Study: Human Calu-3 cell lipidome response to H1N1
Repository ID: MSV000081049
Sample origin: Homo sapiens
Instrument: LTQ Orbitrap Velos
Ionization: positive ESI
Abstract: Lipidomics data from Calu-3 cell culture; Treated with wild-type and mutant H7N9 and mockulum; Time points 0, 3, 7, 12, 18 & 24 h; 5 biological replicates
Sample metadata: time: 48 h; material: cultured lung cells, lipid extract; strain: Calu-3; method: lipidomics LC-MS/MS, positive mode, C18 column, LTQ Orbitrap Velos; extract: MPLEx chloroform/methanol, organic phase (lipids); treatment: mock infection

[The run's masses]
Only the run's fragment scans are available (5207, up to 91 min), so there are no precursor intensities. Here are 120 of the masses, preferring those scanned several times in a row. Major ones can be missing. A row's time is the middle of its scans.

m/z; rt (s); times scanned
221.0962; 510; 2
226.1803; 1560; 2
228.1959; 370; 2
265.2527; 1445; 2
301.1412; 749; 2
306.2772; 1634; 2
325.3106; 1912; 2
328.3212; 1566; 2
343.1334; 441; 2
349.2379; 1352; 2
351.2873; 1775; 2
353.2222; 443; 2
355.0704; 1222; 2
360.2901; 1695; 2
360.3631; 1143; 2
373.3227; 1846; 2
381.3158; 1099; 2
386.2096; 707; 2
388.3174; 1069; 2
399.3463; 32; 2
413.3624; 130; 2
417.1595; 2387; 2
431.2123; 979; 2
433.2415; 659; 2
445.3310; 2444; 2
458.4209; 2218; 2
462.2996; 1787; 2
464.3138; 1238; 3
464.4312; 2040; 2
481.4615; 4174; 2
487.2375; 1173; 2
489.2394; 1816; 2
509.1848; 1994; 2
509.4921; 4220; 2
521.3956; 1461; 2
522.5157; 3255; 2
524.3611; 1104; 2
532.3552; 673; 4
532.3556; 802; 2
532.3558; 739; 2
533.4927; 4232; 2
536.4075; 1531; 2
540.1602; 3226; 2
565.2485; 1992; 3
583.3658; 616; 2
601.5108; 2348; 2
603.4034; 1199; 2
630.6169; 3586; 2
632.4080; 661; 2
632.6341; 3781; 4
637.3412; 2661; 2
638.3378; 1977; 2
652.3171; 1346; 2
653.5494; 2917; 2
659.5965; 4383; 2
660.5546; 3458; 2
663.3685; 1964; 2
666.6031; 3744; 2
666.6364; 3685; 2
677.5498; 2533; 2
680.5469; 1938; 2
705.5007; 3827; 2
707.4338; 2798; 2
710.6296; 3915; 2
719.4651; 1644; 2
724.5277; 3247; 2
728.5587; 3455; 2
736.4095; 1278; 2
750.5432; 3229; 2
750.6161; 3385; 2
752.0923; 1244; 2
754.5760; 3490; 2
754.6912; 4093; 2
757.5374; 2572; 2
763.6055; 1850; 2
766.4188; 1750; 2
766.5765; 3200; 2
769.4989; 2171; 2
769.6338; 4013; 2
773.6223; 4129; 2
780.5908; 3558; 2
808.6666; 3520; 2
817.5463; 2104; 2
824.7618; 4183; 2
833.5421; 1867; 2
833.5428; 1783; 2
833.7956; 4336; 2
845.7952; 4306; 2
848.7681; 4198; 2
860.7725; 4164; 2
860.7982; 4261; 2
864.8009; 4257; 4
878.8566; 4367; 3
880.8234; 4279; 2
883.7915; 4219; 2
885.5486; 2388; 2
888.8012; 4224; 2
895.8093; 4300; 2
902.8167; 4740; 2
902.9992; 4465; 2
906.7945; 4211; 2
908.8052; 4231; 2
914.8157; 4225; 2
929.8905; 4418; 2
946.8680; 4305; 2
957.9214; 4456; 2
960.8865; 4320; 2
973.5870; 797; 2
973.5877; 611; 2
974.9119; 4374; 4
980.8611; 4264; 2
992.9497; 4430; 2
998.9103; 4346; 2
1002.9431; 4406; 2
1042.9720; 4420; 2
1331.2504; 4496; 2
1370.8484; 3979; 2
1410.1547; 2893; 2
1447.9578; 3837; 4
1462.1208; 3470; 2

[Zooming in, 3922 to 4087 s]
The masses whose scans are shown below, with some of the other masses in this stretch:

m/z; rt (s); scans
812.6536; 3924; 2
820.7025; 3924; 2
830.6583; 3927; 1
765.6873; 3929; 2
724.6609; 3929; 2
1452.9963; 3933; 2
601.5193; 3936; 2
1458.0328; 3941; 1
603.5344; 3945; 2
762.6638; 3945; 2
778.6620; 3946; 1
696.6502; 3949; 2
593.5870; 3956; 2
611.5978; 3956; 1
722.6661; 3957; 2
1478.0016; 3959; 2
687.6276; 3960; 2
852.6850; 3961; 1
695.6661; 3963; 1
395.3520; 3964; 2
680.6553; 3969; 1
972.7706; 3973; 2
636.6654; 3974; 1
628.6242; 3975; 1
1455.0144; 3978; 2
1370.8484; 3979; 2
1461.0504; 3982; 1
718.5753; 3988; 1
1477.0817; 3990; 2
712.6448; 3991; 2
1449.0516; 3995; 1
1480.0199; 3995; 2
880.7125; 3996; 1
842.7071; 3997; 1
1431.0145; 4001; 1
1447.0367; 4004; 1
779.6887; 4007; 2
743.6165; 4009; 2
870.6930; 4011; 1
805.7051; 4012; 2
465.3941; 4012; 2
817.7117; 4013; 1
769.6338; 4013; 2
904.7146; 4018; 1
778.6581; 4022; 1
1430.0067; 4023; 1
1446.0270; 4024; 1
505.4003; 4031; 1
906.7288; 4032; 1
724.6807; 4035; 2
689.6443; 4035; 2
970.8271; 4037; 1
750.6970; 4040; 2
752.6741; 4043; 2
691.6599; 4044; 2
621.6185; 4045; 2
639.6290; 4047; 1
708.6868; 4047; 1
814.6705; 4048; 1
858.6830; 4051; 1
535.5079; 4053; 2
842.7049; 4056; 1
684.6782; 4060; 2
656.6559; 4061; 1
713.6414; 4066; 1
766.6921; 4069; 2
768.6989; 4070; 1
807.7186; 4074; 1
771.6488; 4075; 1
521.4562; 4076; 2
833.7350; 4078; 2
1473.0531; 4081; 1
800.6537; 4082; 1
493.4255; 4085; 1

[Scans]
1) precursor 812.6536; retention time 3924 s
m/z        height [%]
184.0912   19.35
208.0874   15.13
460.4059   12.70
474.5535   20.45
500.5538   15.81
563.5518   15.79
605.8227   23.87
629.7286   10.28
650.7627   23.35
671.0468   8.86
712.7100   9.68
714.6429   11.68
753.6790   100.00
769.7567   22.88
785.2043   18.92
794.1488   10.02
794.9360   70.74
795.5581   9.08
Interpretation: Ion formula probably C47H91NO7P+.

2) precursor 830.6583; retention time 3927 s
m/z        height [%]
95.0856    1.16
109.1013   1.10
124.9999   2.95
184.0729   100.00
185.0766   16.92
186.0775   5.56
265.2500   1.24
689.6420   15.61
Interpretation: Composition C47H93NO8P+; not identified further. Class: Glycerophospholipids.
Peaks:
  m/z 689.6420 C45H85O4+
  m/z 184.0729 C5H15NO4P+

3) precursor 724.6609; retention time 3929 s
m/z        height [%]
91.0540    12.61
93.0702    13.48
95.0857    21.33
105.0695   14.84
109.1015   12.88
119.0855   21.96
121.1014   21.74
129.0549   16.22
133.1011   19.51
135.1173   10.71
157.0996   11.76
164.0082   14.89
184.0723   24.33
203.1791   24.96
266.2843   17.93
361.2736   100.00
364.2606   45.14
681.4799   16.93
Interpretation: Low-mass fragments fit 135.1173 C10H15+, 133.1011 C10H13+, 129.0549 C6H9O3+, 121.1014 C9H13+, 119.0855 C9H11+, 109.1015 C8H13+, 105.0695 C8H9+, 95.0857 C7H11+, 93.0702 C7H9+, 91.0540 C7H7+.

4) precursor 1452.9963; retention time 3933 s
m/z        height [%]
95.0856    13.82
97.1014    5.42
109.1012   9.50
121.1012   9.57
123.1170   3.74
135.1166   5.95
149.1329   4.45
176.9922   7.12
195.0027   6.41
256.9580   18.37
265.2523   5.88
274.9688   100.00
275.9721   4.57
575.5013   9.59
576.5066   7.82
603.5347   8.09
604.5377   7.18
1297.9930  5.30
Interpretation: Low-mass fragments fit 135.1166 C10H15+, 121.1012 C9H13+, 109.1012 C8H13+, 97.1014 C7H13+, 95.0856 C7H11+.

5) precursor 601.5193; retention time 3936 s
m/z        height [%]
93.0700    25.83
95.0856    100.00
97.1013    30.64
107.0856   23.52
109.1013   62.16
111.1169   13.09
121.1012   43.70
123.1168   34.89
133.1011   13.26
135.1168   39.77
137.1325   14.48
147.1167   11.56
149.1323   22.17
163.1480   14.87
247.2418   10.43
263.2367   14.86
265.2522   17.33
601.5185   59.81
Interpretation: C39H69O4+; most likely C39H70O5 as [M+H-H2O]+. No structure assigned.
Peaks:
  m/z 601.5185 C39H69O4+ (precursor)
  m/z 265.2522 C18H33O+
  m/z 263.2367 C18H31O+
  m/z 247.2418 C18H31+
  m/z 163.1480 C12H19+
  m/z 149.1323 C11H17+
  m/z 147.1167 C11H15+
  m/z 137.1325 C10H17+
  m/z 135.1168 C10H15+
  m/z 133.1011 C10H13+
  m/z 123.1168 C9H15+
  m/z 121.1012 C9H13+
  m/z 111.1169 C8H15+
  m/z 109.1013 C8H13+
  m/z 107.0856 C8H11+
  m/z 97.1013 C7H13+
  m/z 95.0856 C7H11+
  m/z 93.0700 C7H9+

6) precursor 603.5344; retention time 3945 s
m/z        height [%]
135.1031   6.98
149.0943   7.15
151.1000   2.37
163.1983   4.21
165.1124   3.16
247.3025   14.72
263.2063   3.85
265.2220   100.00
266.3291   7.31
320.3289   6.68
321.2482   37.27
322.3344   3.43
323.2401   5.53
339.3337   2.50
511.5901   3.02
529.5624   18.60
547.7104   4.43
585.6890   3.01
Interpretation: Ion formula probably C39H71O4+.

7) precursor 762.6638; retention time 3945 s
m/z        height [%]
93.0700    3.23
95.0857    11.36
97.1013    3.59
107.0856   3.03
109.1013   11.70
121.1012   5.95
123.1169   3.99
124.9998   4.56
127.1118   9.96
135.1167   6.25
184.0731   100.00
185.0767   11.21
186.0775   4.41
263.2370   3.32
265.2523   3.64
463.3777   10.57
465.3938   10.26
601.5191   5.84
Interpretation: Low-mass fragments fit 135.1167 C10H15+, 127.1118 C8H15O+, 121.1012 C9H13+, 109.1013 C8H13+, 95.0857 C7H11+.

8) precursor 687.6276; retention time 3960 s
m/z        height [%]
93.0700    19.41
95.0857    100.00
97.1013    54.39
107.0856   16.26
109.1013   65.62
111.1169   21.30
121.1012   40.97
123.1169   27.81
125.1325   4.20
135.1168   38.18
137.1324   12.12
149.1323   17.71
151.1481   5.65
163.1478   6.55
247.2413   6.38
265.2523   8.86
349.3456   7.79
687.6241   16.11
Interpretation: Ion formula probably C45H83O4+.
Peaks:
  m/z 687.6241 C45H83O4+ (precursor)
  m/z 349.3456 C24H45O+
  m/z 265.2523 C18H33O+
  m/z 247.2413 C18H31+
  m/z 163.1478 C12H19+
  m/z 151.1481 C11H19+
  m/z 149.1323 C11H17+
  m/z 137.1324 C10H17+
  m/z 135.1168 C10H15+
  m/z 125.1325 C9H17+
  m/z 123.1169 C9H15+
  m/z 121.1012 C9H13+
  m/z 111.1169 C8H15+
  m/z 109.1013 C8H13+
  m/z 107.0856 C8H11+
  m/z 97.1013 C7H13+
  m/z 95.0857 C7H11+
  m/z 93.0700 C7H9+

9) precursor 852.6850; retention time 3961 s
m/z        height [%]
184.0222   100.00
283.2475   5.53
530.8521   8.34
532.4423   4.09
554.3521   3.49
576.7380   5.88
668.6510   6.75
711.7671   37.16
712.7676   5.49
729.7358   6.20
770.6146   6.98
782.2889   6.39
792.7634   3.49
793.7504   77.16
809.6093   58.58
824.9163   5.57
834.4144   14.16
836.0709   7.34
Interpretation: Ion formula probably C50H95NO7P+. Another ion of the same compound would help confirm this.

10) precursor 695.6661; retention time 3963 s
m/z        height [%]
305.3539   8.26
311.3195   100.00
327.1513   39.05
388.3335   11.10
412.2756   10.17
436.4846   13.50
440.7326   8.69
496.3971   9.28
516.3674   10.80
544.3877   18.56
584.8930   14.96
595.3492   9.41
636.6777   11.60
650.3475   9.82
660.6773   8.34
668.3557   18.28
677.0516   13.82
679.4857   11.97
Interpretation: Ion formula probably C43H87N2O4+. Another ion of the same compound would help confirm this.

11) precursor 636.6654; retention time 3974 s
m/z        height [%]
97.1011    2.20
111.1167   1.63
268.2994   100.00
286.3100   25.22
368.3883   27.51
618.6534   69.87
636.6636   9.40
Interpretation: C42H86NO2+; most likely C42H85NO2 as [M+H]+. No structure assigned.
Peaks:
  m/z 636.6636 C42H86NO2+ (precursor)
  m/z 618.6534 C42H84NO+ (loss of H2O)
  m/z 368.3883 C24H50NO+
  m/z 286.3100 C18H40NO+
  m/z 268.2994 C18H38N+
Structure candidates for C42H85NO2 [M+H]+, most likely first:
  N-[(2S,3R)-3-hydroxyoctadecan-2-yl]tetracosanamide, CCCCCCCCCCCCCCCCCCCCCCCC(=O)NC(C)C(O)CCCCCCCCCCCCCCC, p=0.52
  N-(1-hydroxyoctadecan-2-yl)tetracosanamide, CCCCCCCCCCCCCCCCCCCCCCCC(=O)NC(CO)CCCCCCCCCCCCCCCC, p=0.05
  something else, p=0.43

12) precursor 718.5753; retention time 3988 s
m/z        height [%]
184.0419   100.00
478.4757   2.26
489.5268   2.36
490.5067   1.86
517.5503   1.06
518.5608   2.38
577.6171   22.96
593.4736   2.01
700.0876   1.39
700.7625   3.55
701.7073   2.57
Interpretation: Ion formula probably C40H81NO7P+. This scan alone may not settle the call.

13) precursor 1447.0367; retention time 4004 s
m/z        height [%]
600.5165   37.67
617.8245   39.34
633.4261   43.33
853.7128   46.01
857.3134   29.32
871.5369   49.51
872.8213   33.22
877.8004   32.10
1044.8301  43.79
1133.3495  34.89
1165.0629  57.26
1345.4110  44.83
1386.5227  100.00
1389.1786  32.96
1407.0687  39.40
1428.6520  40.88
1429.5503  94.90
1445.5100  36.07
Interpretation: Ion formula probably C79H150NO17P2+. Some main peaks are unassigned, so the spectrum may be mixed.

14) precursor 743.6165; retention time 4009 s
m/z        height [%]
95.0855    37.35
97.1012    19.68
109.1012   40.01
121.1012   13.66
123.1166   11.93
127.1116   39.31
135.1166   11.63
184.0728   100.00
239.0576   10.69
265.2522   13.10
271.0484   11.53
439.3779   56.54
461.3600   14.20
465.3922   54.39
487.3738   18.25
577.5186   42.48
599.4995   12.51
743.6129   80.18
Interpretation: Low-mass fragments fit 135.1166 C10H15+, 127.1116 C8H15O+, 123.1166 C9H15+, 121.1012 C9H13+, 109.1012 C8H13+, 97.1012 C7H13+, 95.0855 C7H11+.

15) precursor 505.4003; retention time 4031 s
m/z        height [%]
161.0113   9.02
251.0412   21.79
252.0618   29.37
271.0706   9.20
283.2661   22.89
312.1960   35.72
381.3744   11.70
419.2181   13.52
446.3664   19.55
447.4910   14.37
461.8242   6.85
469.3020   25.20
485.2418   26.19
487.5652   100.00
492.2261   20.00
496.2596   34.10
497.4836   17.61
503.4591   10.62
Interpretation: Ion formula probably C30H53N2O4+. This scan alone may not settle the call.

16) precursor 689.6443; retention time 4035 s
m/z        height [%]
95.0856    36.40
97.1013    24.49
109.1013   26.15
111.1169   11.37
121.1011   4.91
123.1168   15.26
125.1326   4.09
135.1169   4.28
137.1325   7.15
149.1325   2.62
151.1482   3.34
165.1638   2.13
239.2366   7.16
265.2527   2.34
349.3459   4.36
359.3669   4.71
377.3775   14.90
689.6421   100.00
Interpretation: Ion formula probably C45H85O4+.
Peaks:
  m/z 689.6421 C45H85O4+ (precursor)
  m/z 377.3775 C26H49O+
  m/z 359.3669 C26H47+
  m/z 349.3459 C24H45O+
  m/z 265.2527 C18H33O+
  m/z 239.2366 C16H31O+
  m/z 165.1638 C12H21+
  m/z 151.1482 C11H19+
  m/z 149.1325 C11H17+
  m/z 137.1325 C10H17+
  m/z 135.1169 C10H15+
  m/z 125.1326 C9H17+
  m/z 123.1168 C9H15+
  m/z 121.1011 C9H13+
  m/z 111.1169 C8H15+
  m/z 109.1013 C8H13+
  m/z 97.1013 C7H13+
  m/z 95.0856 C7H11+

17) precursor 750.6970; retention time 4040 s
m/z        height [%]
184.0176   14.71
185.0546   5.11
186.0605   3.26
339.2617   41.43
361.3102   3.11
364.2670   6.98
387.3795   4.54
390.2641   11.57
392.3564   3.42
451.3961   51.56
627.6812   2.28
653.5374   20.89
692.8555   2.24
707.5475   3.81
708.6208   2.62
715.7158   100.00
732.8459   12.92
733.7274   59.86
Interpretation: Ion formula probably C47H92NO5+. This scan alone may not settle the call. Some main peaks are unassigned, so the spectrum may be mixed.

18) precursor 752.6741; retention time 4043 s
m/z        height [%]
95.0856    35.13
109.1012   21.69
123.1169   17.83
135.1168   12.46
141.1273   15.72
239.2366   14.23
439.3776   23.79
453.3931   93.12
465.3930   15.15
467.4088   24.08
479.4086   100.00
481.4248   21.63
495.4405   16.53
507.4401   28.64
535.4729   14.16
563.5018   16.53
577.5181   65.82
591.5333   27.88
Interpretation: [M+NH4]+ of TG 43:1, C46H86O6 (rule-based lipid annotation).
Peaks:
  m/z 591.5333 C38H71O4+
  m/z 577.5181 C37H69O4+
  m/z 563.5018 C36H67O4+
  m/z 535.4729 C34H63O4+
  m/z 507.4401 C32H59O4+
  m/z 495.4405 C31H59O4+
  m/z 481.4248 C30H57O4+
  m/z 479.4086 C30H55O4+
  m/z 467.4088 C29H55O4+
  m/z 465.3930 C29H53O4+
  m/z 453.3931 C28H53O4+
  m/z 439.3776 C27H51O4+
  m/z 239.2366 C16H31O+
  m/z 141.1273 C9H17O+
  m/z 135.1168 C10H15+
  m/z 123.1169 C9H15+
  m/z 109.1012 C8H13+
  m/z 95.0856 C7H11+

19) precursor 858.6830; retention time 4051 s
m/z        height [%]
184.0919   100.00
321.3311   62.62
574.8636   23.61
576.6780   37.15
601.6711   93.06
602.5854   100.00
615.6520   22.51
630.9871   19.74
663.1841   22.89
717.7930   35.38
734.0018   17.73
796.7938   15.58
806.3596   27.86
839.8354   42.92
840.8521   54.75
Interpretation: Ion formula probably C50H93NNaO8+. Another ion of the same compound would help confirm this.

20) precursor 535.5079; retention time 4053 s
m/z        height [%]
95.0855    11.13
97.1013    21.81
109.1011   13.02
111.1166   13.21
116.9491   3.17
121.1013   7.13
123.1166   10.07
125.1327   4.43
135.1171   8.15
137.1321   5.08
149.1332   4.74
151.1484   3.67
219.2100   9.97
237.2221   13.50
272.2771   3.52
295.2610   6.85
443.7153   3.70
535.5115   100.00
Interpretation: Ion formula probably C35H67O3+.
Peaks:
  m/z 535.5115 C35H67O3+ (precursor)
  m/z 237.2221 C16H29O+
  m/z 219.2100 C16H27+
  m/z 151.1484 C11H19+
  m/z 149.1332 C11H17+
  m/z 137.1321 C10H17+
  m/z 135.1171 C10H15+
  m/z 125.1327 C9H17+
  m/z 123.1166 C9H15+
  m/z 121.1013 C9H13+
  m/z 111.1166 C8H15+
  m/z 109.1011 C8H13+
  m/z 97.1013 C7H13+
  m/z 95.0855 C7H11+

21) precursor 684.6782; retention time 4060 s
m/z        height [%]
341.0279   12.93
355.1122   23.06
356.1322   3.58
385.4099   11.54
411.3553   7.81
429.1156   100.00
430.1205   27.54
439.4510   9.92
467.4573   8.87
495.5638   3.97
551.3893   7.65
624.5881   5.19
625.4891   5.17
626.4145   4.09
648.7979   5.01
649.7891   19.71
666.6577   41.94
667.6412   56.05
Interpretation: Likely siloxane background ion. This scan alone may not settle the call.

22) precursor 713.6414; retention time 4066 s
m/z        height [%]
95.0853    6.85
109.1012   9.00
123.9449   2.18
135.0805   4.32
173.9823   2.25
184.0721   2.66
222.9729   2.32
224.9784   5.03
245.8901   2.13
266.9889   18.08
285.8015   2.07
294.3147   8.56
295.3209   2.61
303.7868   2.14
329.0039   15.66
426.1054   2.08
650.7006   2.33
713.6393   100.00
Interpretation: Ion formula probably C45H86NaO4+. Another ion of the same compound would help confirm this.

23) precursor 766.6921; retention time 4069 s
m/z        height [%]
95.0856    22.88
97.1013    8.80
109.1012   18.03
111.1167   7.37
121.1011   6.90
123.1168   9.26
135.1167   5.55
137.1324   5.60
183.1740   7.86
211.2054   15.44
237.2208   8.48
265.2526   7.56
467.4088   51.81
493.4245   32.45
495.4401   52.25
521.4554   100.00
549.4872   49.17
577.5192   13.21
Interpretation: triacylglycerol; TG 44:1; C47H88O6; [M+NH4]+. Sum composition; the individual chains are not resolved.
Peaks:
  m/z 577.5192 C37H69O4+
  m/z 549.4872 C35H65O4+
  m/z 521.4554 C33H61O4+
  m/z 495.4401 C31H59O4+
  m/z 493.4245 C31H57O4+
  m/z 467.4088 C29H55O4+
  m/z 265.2526 C18H33O+
  m/z 237.2208 C16H29O+
  m/z 211.2054 C14H27O+
  m/z 183.1740 C12H23O+
  m/z 137.1324 C10H17+
  m/z 135.1167 C10H15+
  m/z 123.1168 C9H15+
  m/z 121.1011 C9H13+
  m/z 111.1167 C8H15+
  m/z 109.1012 C8H13+
  m/z 97.1013 C7H13+
  m/z 95.0856 C7H11+

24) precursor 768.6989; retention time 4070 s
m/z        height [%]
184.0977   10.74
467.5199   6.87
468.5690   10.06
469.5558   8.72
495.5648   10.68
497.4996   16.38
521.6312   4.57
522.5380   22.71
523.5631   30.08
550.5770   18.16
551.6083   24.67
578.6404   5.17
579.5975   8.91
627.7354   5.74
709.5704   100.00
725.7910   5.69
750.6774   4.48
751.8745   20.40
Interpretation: Ion formula probably C47H92NO6+. What was isolated is the M+2 isotope of that ion.

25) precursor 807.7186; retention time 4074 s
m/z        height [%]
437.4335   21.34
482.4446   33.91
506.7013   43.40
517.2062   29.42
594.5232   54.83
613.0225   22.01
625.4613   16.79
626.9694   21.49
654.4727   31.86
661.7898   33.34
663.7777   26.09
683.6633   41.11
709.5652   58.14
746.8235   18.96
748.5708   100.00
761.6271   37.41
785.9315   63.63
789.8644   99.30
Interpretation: Ion formula probably C49H95N2O6+. Another ion of the same compound would help confirm this.

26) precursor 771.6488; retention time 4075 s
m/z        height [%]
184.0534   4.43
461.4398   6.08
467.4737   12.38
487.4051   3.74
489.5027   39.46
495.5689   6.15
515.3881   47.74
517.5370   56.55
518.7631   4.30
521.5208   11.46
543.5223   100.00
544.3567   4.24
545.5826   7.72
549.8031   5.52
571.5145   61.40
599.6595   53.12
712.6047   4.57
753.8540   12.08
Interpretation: Composition C47H88NaO6+; not identified further. This scan alone may not settle the call.

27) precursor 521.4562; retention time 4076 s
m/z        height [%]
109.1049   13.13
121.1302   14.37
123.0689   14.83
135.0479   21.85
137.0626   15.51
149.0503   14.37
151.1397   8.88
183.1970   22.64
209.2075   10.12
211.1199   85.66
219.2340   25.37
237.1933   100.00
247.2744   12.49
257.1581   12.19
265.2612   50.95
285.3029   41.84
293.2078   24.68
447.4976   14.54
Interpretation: Composition C33H61O4+; not identified further. This scan alone may not settle the call.

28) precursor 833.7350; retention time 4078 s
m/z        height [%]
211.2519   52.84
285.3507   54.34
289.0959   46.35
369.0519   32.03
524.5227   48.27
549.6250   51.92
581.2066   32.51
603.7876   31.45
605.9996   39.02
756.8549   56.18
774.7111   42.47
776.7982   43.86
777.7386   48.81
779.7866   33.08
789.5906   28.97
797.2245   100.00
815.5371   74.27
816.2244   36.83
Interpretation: Ion formula probably C51H97N2O6+. Another ion of the same compound would help confirm this.

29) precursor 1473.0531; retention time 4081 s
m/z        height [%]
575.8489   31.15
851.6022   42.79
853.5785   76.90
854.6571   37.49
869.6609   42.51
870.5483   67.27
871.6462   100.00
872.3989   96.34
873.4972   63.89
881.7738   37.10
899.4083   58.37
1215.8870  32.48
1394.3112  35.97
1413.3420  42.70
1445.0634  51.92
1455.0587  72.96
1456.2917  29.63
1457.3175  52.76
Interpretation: Ion formula probably C81H152NO17P2+. Some main peaks are unassigned, so the spectrum may be mixed.

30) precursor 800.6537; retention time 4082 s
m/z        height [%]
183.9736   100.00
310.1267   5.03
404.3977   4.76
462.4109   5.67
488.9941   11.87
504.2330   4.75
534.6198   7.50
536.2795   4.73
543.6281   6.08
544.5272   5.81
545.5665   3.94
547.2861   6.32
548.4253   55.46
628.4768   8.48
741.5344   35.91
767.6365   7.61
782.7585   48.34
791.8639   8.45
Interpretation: Ion formula probably C46H91NO7P+. This scan alone may not settle the call.

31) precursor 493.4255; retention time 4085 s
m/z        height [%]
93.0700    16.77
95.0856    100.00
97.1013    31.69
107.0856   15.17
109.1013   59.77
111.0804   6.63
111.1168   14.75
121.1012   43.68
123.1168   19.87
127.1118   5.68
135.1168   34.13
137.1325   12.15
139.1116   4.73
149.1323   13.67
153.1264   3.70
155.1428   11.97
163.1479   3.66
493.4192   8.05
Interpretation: C31H57O4+; most likely C31H58O5 as [M+H-H2O]+. No structure assigned. Class: Glycerolipids.
Peaks:
  m/z 493.4192 C31H57O4+ (precursor)
  m/z 155.1428 C10H19O+
  m/z 149.1323 C11H17+
  m/z 139.1116 C9H15O+
  m/z 137.1325 C10H17+
  m/z 135.1168 C10H15+
  m/z 127.1118 C8H15O+
  m/z 123.1168 C9H15+
  m/z 121.1012 C9H13+
  m/z 111.1168 C8H15+
  m/z 111.0804 C7H11O+
  m/z 109.1013 C8H13+
  m/z 107.0856 C8H11+
  m/z 97.1013 C7H13+
  m/z 95.0856 C7H11+
  m/z 93.0700 C7H9+

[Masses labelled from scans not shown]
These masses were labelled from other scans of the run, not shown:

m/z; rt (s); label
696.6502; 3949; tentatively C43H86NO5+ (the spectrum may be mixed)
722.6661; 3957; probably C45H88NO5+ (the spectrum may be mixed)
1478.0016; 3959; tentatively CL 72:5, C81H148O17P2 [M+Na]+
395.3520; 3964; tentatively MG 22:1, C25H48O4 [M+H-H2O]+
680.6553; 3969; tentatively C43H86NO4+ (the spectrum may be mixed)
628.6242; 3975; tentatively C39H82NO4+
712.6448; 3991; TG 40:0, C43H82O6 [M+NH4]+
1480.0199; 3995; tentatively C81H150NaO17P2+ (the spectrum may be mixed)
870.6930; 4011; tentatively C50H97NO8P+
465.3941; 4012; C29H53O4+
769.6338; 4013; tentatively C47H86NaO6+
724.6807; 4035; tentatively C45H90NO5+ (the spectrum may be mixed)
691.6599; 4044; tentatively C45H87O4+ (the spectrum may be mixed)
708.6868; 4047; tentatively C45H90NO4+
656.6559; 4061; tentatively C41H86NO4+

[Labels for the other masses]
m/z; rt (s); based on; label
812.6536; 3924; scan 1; tentatively C47H91NO7P+
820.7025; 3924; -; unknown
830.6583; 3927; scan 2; C47H93NO8P+
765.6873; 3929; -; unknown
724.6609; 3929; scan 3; unknown
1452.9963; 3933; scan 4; unknown
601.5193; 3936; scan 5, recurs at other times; probably C39H70O5 [M+H-H2O]+ (perhaps background, or a peak's tail)
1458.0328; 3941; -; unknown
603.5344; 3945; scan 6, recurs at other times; tentatively C39H71O4+ (perhaps background, or a peak's tail)
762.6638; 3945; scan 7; unknown
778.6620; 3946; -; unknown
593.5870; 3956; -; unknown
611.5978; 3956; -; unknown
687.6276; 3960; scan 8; tentatively C45H83O4+
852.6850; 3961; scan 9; tentatively C50H95NO7P+
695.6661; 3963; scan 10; tentatively C43H87N2O4+
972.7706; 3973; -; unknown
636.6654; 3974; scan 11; probably C42H85NO2 [M+H]+
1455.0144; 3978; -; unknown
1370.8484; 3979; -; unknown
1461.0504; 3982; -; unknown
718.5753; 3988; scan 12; tentatively C40H81NO7P+
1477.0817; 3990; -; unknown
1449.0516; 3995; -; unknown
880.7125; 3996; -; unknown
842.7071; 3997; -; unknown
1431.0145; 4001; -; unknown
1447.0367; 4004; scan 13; tentatively C79H150NO17P2+ (the spectrum may be mixed)
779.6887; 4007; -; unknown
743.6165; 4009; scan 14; unknown
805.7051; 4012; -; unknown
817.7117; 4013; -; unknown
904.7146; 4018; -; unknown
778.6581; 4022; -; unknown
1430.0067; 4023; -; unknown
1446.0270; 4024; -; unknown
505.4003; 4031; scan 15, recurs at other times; tentatively C30H53N2O4+ (perhaps background, or a peak's tail)
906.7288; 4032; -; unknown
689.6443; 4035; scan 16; tentatively C45H85O4+
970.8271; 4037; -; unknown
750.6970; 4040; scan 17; tentatively C47H92NO5+ (the spectrum may be mixed)
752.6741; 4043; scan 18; TG 43:1, C46H86O6 [M+NH4]+
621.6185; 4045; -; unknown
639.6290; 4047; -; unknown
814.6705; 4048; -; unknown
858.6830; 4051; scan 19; tentatively C50H93NNaO8+
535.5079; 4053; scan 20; tentatively C35H67O3+
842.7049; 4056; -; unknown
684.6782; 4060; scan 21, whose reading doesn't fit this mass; unknown
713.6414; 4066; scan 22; tentatively C45H86NaO4+
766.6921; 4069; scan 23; TG 44:1, C47H88O6 [M+NH4]+
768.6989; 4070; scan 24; perhaps an isotope peak of C47H92NO6+
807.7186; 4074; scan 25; tentatively C49H95N2O6+
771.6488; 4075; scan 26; probably C47H88NaO6+
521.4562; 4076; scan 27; probably C33H61O4+
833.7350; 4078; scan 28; tentatively C51H97N2O6+
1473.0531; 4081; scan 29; tentatively C81H152NO17P2+ (the spectrum may be mixed)
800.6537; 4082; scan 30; tentatively C46H91NO7P+
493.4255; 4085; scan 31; probably C31H58O5 [M+H-H2O]+